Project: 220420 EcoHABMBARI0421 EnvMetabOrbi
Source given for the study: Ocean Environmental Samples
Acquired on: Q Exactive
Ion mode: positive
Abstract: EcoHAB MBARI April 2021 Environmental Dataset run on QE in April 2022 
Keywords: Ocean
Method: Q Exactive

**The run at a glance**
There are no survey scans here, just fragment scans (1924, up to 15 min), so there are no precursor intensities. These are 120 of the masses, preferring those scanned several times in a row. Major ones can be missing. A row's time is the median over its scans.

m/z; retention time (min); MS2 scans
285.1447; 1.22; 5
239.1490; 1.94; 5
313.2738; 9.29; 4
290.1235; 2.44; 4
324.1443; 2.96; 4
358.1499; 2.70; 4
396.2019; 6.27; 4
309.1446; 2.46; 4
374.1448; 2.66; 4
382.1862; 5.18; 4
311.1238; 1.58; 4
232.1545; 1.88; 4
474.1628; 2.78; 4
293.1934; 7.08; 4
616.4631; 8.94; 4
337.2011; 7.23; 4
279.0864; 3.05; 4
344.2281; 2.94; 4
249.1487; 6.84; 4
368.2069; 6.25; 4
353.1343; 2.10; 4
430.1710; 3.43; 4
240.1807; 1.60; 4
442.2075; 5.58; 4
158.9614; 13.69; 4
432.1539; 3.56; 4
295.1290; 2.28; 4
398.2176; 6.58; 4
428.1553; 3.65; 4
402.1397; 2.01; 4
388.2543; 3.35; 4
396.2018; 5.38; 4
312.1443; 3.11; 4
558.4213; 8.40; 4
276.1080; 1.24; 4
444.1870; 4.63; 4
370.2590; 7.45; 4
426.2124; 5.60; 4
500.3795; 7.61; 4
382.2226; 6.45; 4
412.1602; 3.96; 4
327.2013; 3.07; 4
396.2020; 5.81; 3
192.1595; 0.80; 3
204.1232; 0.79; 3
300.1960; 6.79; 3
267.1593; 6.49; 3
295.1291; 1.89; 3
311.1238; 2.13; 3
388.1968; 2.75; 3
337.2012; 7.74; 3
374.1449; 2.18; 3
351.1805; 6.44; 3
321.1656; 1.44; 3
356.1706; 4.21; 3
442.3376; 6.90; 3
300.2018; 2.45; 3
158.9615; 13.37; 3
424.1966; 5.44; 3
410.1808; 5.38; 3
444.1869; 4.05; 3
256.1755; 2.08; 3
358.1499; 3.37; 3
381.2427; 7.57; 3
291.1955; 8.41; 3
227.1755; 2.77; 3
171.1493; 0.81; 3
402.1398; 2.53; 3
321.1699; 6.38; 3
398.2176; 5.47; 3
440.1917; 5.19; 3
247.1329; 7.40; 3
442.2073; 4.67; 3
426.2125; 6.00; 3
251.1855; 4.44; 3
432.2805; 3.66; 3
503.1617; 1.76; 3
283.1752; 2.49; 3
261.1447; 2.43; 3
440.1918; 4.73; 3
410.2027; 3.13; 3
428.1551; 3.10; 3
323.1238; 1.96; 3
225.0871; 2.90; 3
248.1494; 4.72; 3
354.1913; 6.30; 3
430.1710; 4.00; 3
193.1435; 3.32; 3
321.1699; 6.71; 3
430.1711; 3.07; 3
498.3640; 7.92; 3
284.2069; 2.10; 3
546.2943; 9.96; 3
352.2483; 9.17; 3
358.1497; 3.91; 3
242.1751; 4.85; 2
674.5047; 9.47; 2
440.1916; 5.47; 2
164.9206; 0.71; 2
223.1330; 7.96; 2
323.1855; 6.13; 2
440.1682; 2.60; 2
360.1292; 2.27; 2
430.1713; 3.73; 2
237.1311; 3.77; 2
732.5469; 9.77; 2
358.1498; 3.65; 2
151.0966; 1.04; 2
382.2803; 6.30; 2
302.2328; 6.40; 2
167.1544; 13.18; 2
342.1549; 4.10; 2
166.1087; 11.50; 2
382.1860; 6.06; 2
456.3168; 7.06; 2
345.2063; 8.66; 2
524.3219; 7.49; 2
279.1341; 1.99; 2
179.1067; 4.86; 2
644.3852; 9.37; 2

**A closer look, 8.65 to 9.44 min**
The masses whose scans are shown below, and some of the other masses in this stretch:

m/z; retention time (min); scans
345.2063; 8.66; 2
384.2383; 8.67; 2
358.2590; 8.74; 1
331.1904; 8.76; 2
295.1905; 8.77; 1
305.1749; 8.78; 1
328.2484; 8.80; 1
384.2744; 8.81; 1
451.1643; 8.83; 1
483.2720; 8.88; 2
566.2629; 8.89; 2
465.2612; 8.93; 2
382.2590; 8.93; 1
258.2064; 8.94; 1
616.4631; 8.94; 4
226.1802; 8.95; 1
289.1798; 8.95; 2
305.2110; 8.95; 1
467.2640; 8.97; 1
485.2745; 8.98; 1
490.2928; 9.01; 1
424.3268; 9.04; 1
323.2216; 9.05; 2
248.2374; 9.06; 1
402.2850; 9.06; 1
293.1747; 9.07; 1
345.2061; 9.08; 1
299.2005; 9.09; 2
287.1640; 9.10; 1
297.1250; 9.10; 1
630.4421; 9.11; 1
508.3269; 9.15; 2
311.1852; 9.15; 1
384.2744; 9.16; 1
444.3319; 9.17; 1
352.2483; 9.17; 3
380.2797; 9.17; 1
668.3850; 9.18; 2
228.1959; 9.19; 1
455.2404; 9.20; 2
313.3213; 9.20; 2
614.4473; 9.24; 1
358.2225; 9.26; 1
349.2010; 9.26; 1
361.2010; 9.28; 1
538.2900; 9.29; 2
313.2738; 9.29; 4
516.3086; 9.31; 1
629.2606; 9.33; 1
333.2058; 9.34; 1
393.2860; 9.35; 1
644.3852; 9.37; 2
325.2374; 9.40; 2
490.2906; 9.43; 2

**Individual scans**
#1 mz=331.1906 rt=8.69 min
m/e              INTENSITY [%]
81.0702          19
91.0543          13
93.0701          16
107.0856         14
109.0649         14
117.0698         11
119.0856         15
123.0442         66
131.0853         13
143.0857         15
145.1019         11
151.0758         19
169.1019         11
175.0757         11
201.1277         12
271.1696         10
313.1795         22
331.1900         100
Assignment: Composition C20H27O4+; not identified further. Estimated probability 1.00.
Annotated peaks:
  81.0702 C6H9+
  91.0543 C7H7+
  93.0701 C7H9+
  107.0856 C8H11+
  109.0649 C7H9O+
  117.0698 C9H9+
  119.0856 C9H11+
  123.0442 C7H7O2+
  131.0853 C10H11+
  143.0857 C11H11+
  145.1019 C11H13+
  151.0758 C9H11O2+
  169.1019 C13H13+
  175.0757 C11H11O2+
  201.1277 C14H17O+
  271.1696 C18H23O2+
  313.1795 C20H25O3+
  331.1900 C20H27O4+ (precursor)

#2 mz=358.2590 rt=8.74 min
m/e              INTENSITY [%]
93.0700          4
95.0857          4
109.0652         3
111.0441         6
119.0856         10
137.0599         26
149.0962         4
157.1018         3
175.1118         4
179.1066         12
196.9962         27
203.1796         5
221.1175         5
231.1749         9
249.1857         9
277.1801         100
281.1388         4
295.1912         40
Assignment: Likely formula C19H32O5 ([M+NH4]+, ion C19H36NO5+). Estimated probability 0.96.
Annotated peaks:
  111.0441 C6H7O2+
  119.0856 C9H11+
  137.0599 C8H9O2+
  175.1118 C12H15O+
  179.1066 C11H15O2+
  231.1749 C16H23O+
  249.1857 C16H25O2+
  277.1801 C17H25O3+
  295.1912 C17H27O4+

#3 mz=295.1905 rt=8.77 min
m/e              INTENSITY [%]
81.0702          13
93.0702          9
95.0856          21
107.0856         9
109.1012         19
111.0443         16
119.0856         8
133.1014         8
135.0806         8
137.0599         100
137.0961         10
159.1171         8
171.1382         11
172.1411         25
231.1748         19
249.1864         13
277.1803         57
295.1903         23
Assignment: Composition C17H27O4+; not identified further. Estimated probability 1.00.
Annotated peaks:
  81.0702 C6H9+
  93.0702 C7H9+
  95.0856 C7H11+
  107.0856 C8H11+
  109.1012 C8H13+
  111.0443 C6H7O2+
  119.0856 C9H11+
  133.1014 C10H13+
  135.0806 C9H11O+
  137.0599 C8H9O2+
  137.0961 C9H13O+
  159.1171 C12H15+
  171.1382 C10H19O2+
  231.1748 C16H23O+
  277.1803 C17H25O3+
  295.1903 C17H27O4+ (precursor)

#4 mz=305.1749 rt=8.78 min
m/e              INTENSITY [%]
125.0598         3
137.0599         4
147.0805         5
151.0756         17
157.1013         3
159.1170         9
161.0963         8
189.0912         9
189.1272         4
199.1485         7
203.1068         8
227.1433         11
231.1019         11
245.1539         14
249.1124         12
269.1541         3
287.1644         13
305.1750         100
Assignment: Composition C18H25O4+; not identified further. Estimated probability 1.00.
Annotated peaks:
  125.0598 C7H9O2+
  137.0599 C8H9O2+
  147.0805 C10H11O+
  151.0756 C9H11O2+
  157.1013 C12H13+
  159.1170 C12H15+
  161.0963 C11H13O+
  189.0912 C12H13O2+
  189.1272 C13H17O+
  199.1485 C15H19+
  203.1068 C13H15O2+
  227.1433 C16H19O+
  231.1019 C14H15O3+
  245.1539 C16H21O2+
  249.1124 C14H17O4+
  269.1541 C18H21O2+
  287.1644 C18H23O3+
  305.1750 C18H25O4+ (precursor)

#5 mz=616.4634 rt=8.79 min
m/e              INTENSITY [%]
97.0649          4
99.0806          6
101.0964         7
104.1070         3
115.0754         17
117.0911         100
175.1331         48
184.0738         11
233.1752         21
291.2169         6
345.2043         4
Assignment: PPG (10), CC(O)COC(C)COC(C)COC(C)COC(C)COC(C)COC(C)COC(C)COC(C)COC(C)CO or a close isomer (C30H62O11, [M+NH4]+). Estimated probability 0.93. Likely class: Organooxygen compounds.
Possible structures for C30H62O11 [M+NH4]+ (probability):
  PPG (10), CC(O)COC(C)COC(C)COC(C)COC(C)COC(C)COC(C)COC(C)COC(C)COC(C)CO 0.47
  CC(O)COC(C)COC(C)COC(C)COC(C)COCC(C)OCC(C)OCC(C)OCC(C)OCC(C)O 0.10
  something else 0.43
Annotated peaks:
  97.0649 C6H9O+
  99.0806 C6H11O+
  101.0964 C6H13O+
  115.0754 C6H11O2+
  117.0911 C6H13O2+
  175.1331 C9H19O3+
  233.1752 C12H25O4+
  291.2169 C15H31O5+

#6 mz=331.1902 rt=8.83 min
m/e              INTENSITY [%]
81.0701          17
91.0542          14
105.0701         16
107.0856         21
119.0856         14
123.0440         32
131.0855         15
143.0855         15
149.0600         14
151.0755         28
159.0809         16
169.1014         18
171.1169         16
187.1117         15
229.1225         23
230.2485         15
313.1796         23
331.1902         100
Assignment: Composition C20H27O4+; not identified further. Estimated probability 1.00.
Annotated peaks:
  81.0701 C6H9+
  91.0542 C7H7+
  105.0701 C8H9+
  107.0856 C8H11+
  119.0856 C9H11+
  123.0440 C7H7O2+
  131.0855 C10H11+
  143.0855 C11H11+
  149.0600 C9H9O2+
  151.0755 C9H11O2+
  159.0809 C11H11O+
  169.1014 C13H13+
  171.1169 C13H15+
  187.1117 C13H15O+
  229.1225 C15H17O2+
  313.1796 C20H25O3+
  331.1902 C20H27O4+ (precursor)

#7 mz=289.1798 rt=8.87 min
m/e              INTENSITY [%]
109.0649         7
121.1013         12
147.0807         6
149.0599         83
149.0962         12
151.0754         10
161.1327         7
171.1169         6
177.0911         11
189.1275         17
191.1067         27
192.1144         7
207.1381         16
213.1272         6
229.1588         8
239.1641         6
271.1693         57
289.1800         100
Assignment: Composition C18H25O3+; not identified further. Estimated probability 1.00.
Annotated peaks:
  109.0649 C7H9O+
  121.1013 C9H13+
  147.0807 C10H11O+
  149.0599 C9H9O2+
  149.0962 C10H13O+
  151.0754 C9H11O2+
  161.1327 C12H17+
  171.1169 C13H15+
  177.0911 C11H13O2+
  189.1275 C13H17O+
  191.1067 C12H15O2+
  207.1381 C13H19O2+
  213.1272 C15H17O+
  229.1588 C16H21O+
  239.1641 C14H23O3+
  271.1693 C18H23O2+
  289.1800 C18H25O3+ (precursor)

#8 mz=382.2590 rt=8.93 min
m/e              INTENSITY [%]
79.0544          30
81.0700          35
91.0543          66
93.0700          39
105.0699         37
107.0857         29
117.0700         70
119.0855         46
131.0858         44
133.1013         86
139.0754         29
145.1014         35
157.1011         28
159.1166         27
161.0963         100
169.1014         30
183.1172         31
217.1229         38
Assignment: Best ion formula, uncertain: C21H36NO5+. Estimated probability 0.84.
Annotated peaks:
  79.0544 C6H7+
  81.0700 C6H9+
  91.0543 C7H7+
  93.0700 C7H9+
  105.0699 C8H9+
  107.0857 C8H11+
  117.0700 C9H9+
  119.0855 C9H11+
  131.0858 C10H11+
  133.1013 C10H13+
  139.0754 C8H11O2+
  145.1014 C11H13+
  157.1011 C12H13+
  159.1166 C12H15+
  161.0963 C11H13O+
  169.1014 C13H13+
  183.1172 C14H15+

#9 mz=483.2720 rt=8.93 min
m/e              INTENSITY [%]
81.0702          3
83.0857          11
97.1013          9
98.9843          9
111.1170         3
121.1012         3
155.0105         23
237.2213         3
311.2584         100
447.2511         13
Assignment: Likely formula C22H43O9P ([M+H]+, ion C22H44O9P+). Estimated probability 0.99. Likely class: Glycerophospholipids.
Annotated peaks:
  83.0857 C6H11+
  97.1013 C7H13+
  98.9843 H4O4P+
  155.0105 C3H8O5P+
  311.2584 C19H35O3+
  447.2511 C22H40O7P+

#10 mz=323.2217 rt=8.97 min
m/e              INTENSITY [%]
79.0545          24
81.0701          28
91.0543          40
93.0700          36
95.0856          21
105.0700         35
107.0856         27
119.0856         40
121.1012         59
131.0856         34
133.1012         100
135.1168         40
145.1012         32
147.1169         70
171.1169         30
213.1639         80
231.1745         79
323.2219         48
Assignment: Composition C19H31O4+; not identified further. Estimated probability 1.00.
Annotated peaks:
  79.0545 C6H7+
  81.0701 C6H9+
  91.0543 C7H7+
  93.0700 C7H9+
  95.0856 C7H11+
  105.0700 C8H9+
  107.0856 C8H11+
  119.0856 C9H11+
  121.1012 C9H13+
  131.0856 C10H11+
  133.1012 C10H13+
  135.1168 C10H15+
  145.1012 C11H13+
  147.1169 C11H15+
  171.1169 C13H15+
  213.1639 C16H21+
  231.1745 C16H23O+
  323.2219 C19H31O4+ (precursor)

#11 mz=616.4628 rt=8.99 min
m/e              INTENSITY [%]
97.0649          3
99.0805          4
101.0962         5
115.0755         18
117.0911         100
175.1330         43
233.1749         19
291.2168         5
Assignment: PPG (10), CC(O)COC(C)COC(C)COC(C)COC(C)COC(C)COC(C)COC(C)COC(C)COC(C)CO or a close isomer (C30H62O11, [M+NH4]+). Estimated probability 0.95. Likely class: Organooxygen compounds.
Possible structures for C30H62O11 [M+NH4]+ (probability):
  PPG (10), CC(O)COC(C)COC(C)COC(C)COC(C)COC(C)COC(C)COC(C)COC(C)COC(C)CO 0.48
  CC(O)COC(C)COC(C)COC(C)COC(C)COCC(C)OCC(C)OCC(C)OCC(C)OCC(C)O 0.10
  something else 0.42
Annotated peaks:
  99.0805 C6H11O+
  101.0962 C6H13O+
  115.0755 C6H11O2+
  117.0911 C6H13O2+
  175.1330 C9H19O3+
  233.1749 C12H25O4+
  291.2168 C15H31O5+

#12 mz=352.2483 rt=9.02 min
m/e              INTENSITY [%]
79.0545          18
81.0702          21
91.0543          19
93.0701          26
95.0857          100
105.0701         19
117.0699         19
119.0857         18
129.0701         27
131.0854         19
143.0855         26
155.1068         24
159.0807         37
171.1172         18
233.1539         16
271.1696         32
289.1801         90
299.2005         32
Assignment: Likely formula C20H30O4 ([M+NH4]+, ion C20H34NO4+). Estimated probability 0.81.
Annotated peaks:
  79.0545 C6H7+
  81.0702 C6H9+
  91.0543 C7H7+
  93.0701 C7H9+
  95.0857 C7H11+
  105.0701 C8H9+
  117.0699 C9H9+
  119.0857 C9H11+
  129.0701 C10H9+
  131.0854 C10H11+
  143.0855 C11H11+
  155.1068 C9H15O2+
  159.0807 C11H11O+
  171.1172 C13H15+
  233.1539 C15H21O2+
  271.1696 C18H23O2+
  289.1801 C18H25O3+
  299.2005 C20H27O2+

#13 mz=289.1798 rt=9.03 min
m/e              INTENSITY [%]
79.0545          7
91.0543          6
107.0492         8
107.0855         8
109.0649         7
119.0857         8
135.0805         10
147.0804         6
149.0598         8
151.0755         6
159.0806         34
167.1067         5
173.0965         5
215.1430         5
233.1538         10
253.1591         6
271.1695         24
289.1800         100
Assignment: Composition C18H25O3+; not identified further. May be an in-source fragment. Estimated probability 1.00.
Annotated peaks:
  79.0545 C6H7+
  91.0543 C7H7+
  107.0492 C7H7O+
  107.0855 C8H11+
  109.0649 C7H9O+
  119.0857 C9H11+
  135.0805 C9H11O+
  147.0804 C10H11O+
  149.0598 C9H9O2+
  151.0755 C9H11O2+
  159.0806 C11H11O+
  167.1067 C10H15O2+
  173.0965 C12H13O+
  215.1430 C15H19O+
  233.1538 C15H21O2+
  253.1591 C18H21O+
  271.1695 C18H23O2+
  289.1800 C18H25O3+ (precursor)

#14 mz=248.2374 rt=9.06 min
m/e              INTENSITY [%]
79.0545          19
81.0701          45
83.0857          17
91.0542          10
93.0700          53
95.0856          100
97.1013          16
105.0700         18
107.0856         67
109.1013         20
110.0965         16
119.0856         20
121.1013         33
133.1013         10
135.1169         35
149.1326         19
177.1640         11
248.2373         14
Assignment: Composition C17H30N+; not identified further. Estimated probability 1.00.
Annotated peaks:
  79.0545 C6H7+
  81.0701 C6H9+
  83.0857 C6H11+
  91.0542 C7H7+
  93.0700 C7H9+
  95.0856 C7H11+
  97.1013 C7H13+
  105.0700 C8H9+
  107.0856 C8H11+
  109.1013 C8H13+
  110.0965 C7H12N+
  119.0856 C9H11+
  121.1013 C9H13+
  133.1013 C10H13+
  135.1169 C10H15+
  149.1326 C11H17+
  177.1640 C13H21+
  248.2373 C17H30N+ (precursor)

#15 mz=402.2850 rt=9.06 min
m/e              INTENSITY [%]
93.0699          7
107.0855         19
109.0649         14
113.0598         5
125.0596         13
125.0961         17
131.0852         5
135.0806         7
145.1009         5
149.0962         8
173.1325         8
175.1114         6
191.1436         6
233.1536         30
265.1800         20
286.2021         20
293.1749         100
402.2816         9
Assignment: Best ion formula, uncertain: C21H40NO6+. This ion alone may not settle the call. Some main peaks are unassigned, so the spectrum may be mixed.

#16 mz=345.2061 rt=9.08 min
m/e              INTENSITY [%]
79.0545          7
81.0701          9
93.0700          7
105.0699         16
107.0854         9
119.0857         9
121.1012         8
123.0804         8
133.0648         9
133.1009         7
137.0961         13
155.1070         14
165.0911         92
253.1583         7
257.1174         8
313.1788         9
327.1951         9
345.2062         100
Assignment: Composition C21H29O4+; not identified further. Estimated probability 1.00.
Annotated peaks:
  79.0545 C6H7+
  81.0701 C6H9+
  93.0700 C7H9+
  105.0699 C8H9+
  107.0854 C8H11+
  119.0857 C9H11+
  121.1012 C9H13+
  123.0804 C8H11O+
  133.0648 C9H9O+
  133.1009 C10H13+
  137.0961 C9H13O+
  155.1070 C9H15O2+
  165.0911 C10H13O2+
  253.1583 C18H21O+
  257.1174 C16H17O3+
  327.1951 C21H27O3+
  345.2062 C21H29O4+ (precursor)

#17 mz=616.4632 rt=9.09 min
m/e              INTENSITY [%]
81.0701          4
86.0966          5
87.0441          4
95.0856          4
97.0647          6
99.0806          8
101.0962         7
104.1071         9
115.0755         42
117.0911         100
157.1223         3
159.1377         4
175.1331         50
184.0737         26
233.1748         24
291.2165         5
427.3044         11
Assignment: PPG (10), CC(O)COC(C)COC(C)COC(C)COC(C)COC(C)COC(C)COC(C)COC(C)COC(C)CO or a close isomer (C30H62O11, [M+NH4]+). Estimated probability 0.91. Likely class: Organooxygen compounds.
Possible structures for C30H62O11 [M+NH4]+ (probability):
  PPG (10), CC(O)COC(C)COC(C)COC(C)COC(C)COC(C)COC(C)COC(C)COC(C)COC(C)CO 0.46
  CC(O)COC(C)COC(C)COC(C)COC(C)COCC(C)OCC(C)OCC(C)OCC(C)OCC(C)O 0.10
  something else 0.44
Annotated peaks:
  95.0856 C7H11+
  97.0647 C6H9O+
  99.0806 C6H11O+
  101.0962 C6H13O+
  115.0755 C6H11O2+
  117.0911 C6H13O2+
  159.1377 C9H19O2+
  175.1331 C9H19O3+
  233.1748 C12H25O4+
  291.2165 C15H31O5+

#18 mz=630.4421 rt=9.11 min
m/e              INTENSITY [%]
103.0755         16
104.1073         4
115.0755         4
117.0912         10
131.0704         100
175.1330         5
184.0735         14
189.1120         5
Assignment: Likely formula C30H60O12 ([M+NH4]+, ion C30H64NO12+). Estimated probability 0.95.
Possible structures for C30H60O12 [M+NH4]+ (probability):
  CC(O)COC(C)COC(C)COC(C)COC(C)COC(C)COC(C)COC(C)COC(C)COC(C)C(=O)O (in silico) 0.09
  CC(O)COC(C)COC(C)COC(C)COC(C)COC(C)COC(C)COC(C)COC(C)COCCC(=O)O 0.06
  something else 0.85
Annotated peaks:
  103.0755 C5H11O2+
  115.0755 C6H11O2+
  117.0912 C6H13O2+
  131.0704 C6H11O3+
  175.1330 C9H19O3+
  189.1120 C9H17O4+

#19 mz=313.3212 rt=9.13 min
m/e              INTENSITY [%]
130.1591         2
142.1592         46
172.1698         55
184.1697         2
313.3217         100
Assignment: Likely formula C19H40N2O ([M+H]+, ion C19H41N2O+). Estimated probability 1.00. Likely class: Carboxylic acids and derivatives.
Possible structures for C19H40N2O [M+H]+ (probability):
  CCCCCCCCNCCC(=O)NCCCCCCCC (in silico) 0.10
  something else 0.90
Annotated peaks:
  142.1592 C9H20N+
  172.1698 C10H22NO+
  313.3217 C19H41N2O+ (precursor)

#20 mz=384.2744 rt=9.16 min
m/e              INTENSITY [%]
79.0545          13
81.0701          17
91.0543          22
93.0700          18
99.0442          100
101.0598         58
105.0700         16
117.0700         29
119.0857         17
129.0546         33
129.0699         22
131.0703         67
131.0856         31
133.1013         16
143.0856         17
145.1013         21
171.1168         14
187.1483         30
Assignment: Composition C21H38NO5+; not identified further. Estimated probability 0.99.
Annotated peaks:
  79.0545 C6H7+
  81.0701 C6H9+
  91.0543 C7H7+
  93.0700 C7H9+
  99.0442 C5H7O2+
  101.0598 C5H9O2+
  105.0700 C8H9+
  117.0700 C9H9+
  119.0857 C9H11+
  129.0546 C6H9O3+
  129.0699 C10H9+
  131.0703 C6H11O3+
  131.0856 C10H11+
  133.1013 C10H13+
  143.0856 C11H11+
  145.1013 C11H13+
  171.1168 C13H15+
  187.1483 C14H19+

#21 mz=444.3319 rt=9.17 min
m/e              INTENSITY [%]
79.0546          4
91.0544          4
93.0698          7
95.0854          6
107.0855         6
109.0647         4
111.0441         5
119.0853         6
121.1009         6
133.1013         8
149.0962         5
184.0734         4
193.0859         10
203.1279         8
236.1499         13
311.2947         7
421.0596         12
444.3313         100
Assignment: lyso-DGTS or lyso-DGTA betaine lipid; LDGTS 14:1; C24H45NO6; [M+H]+. Double-bond position and branching are not determined.
Annotated peaks:
  79.0546 C6H7+
  91.0544 C7H7+
  93.0698 C7H9+
  95.0854 C7H11+
  107.0855 C8H11+
  109.0647 C7H9O+
  111.0441 C6H7O2+
  119.0853 C9H11+
  121.1009 C9H13+
  133.1013 C10H13+
  149.0962 C10H13O+
  193.0859 C11H13O3+
  203.1279 C10H19O4+
  236.1499 C10H22NO5+
  311.2947 C20H39O2+
  444.3313 C24H46NO6+ (precursor)

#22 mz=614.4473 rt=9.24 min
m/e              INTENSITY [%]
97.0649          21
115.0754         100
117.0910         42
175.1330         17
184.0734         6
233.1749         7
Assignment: Likely formula C30H60O11 ([M+NH4]+, ion C30H64NO11+). Estimated probability 0.96. Likely class: Organooxygen compounds.
Possible structures for C30H60O11 [M+NH4]+ (probability):
  CC(O)COC(C)COC(C)COC(C)COC(C)COC(C)COC(C)COC(C)COC(C)COCC1CO1 (in silico) 0.14
  CC(CO)OCC(C)OCC(C)OCC(C)OCC(C)OCC(C)OCC(C)OCC(C)OCC(C)OCC1CO1 (in silico) 0.03
  something else 0.83
Annotated peaks:
  97.0649 C6H9O+
  115.0754 C6H11O2+
  117.0910 C6H13O2+
  175.1330 C9H19O3+
  233.1749 C12H25O4+

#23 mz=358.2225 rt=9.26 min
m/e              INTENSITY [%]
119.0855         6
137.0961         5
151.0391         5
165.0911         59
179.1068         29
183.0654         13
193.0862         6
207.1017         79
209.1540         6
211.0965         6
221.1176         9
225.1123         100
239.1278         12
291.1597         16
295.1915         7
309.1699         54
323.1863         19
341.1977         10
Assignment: Likely formula C18H28O6 ([M+NH4]+, ion C18H32NO6+). Estimated probability 0.99.
Annotated peaks:
  119.0855 C9H11+
  137.0961 C9H13O+
  151.0391 C8H7O3+
  165.0911 C10H13O2+
  179.1068 C11H15O2+
  183.0654 C9H11O4+
  193.0862 C11H13O3+
  209.1540 C13H21O2+
  211.0965 C11H15O4+
  225.1123 C12H17O4+
  239.1278 C13H19O4+
  291.1597 C17H23O4+
  295.1915 C17H27O4+
  309.1699 C17H25O5+
  323.1863 C18H27O5+

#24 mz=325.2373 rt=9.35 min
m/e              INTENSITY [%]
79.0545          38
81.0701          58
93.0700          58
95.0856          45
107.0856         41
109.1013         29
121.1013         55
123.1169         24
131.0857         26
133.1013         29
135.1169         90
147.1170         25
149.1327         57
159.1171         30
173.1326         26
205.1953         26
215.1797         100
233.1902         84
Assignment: Composition C19H33O4+; not identified further. Estimated probability 1.00.
Annotated peaks:
  79.0545 C6H7+
  81.0701 C6H9+
  93.0700 C7H9+
  95.0856 C7H11+
  107.0856 C8H11+
  109.1013 C8H13+
  121.1013 C9H13+
  123.1169 C9H15+
  131.0857 C10H11+
  133.1013 C10H13+
  135.1169 C10H15+
  147.1170 C11H15+
  149.1327 C11H17+
  159.1171 C12H15+
  173.1326 C13H17+
  205.1953 C15H25+
  215.1797 C16H23+
  233.1902 C16H25O+

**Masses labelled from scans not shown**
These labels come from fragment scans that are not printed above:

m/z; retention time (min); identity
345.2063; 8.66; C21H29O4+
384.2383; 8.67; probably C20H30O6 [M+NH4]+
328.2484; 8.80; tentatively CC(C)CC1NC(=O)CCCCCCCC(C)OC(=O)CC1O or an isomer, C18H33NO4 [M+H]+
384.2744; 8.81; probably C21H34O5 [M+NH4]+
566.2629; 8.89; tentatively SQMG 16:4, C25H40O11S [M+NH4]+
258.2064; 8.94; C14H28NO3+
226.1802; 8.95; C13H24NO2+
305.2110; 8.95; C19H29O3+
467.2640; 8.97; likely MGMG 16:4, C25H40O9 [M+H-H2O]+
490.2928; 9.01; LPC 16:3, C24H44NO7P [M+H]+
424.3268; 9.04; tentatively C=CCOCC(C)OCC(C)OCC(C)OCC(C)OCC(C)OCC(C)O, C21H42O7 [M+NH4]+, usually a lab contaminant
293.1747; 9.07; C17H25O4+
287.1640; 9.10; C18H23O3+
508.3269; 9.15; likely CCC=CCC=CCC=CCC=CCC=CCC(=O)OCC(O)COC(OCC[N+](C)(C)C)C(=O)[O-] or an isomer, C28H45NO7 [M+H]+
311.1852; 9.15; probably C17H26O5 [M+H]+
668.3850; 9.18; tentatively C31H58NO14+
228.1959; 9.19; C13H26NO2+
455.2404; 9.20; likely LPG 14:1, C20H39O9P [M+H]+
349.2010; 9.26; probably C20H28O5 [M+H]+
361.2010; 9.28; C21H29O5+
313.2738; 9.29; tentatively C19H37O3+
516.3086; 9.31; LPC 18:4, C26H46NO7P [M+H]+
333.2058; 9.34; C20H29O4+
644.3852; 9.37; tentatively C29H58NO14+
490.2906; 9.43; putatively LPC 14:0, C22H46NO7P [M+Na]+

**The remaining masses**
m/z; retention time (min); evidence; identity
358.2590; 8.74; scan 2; probably C19H32O5 [M+NH4]+
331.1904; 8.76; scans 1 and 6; C20H27O4+
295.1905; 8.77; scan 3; C17H27O4+
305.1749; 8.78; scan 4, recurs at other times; C18H25O4+ (perhaps background, or a peak's tail)
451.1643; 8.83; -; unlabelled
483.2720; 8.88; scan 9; probably C22H43O9P [M+H]+
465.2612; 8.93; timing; probably [M+H-H2O]+ of the molecule that gives 483.2720 (C22H43O9P)
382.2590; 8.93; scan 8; tentatively C21H36NO5+
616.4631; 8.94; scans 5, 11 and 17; PPG (10) or an isomer, C30H62O11 [M+NH4]+, usually a lab contaminant
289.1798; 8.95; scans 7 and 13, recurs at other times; C18H25O3+ (perhaps background, or a peak's tail)
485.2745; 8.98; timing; probably [M+H]+ of the molecule that gives 467.2640 (likely MGMG 16:4)
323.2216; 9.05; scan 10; C19H31O4+
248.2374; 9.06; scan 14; C17H30N+
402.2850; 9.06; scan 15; tentatively C21H40NO6+ (the spectrum may be mixed)
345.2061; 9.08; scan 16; C21H29O4+
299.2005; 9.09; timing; probably [M+H-2H2O]+ of the molecule that gives 352.2483 (C20H30O4)
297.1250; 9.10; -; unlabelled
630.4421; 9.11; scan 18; probably C30H60O12 [M+NH4]+
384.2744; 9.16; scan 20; C21H38NO5+
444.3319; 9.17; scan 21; LDGTS 14:1, C24H45NO6 [M+H]+
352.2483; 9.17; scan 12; probably C20H30O4 [M+NH4]+
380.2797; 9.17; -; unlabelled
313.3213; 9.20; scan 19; probably C19H40N2O [M+H]+
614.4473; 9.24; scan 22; probably C30H60O11 [M+NH4]+
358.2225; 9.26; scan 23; probably C18H28O6 [M+NH4]+
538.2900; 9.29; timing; probably [M+Na]+ of the molecule that gives 516.3086 (LPC 18:4)
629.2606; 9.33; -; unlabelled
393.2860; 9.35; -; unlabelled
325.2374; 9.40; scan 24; C19H33O4+

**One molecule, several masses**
- At 8.88 min, 2 masses probably come from one molecule, C22H43O9P: 483.2720 [M+H]+ and 465.2612 [M+H-H2O]+.
- At 8.97 min, 2 masses probably come from one molecule, likely MGMG 16:4 (C25H40O9): 467.2640 [M+H-H2O]+ and 485.2745 [M+H]+.
- At 9.17 min, 2 masses probably come from one molecule, C20H30O4: 352.2483 [M+NH4]+ and 299.2005 [M+H-2H2O]+.
- At 9.31 min, 2 masses probably come from one molecule, LPC 18:4 (C26H46NO7P): 516.3086 [M+H]+ and 538.2900 [M+Na]+.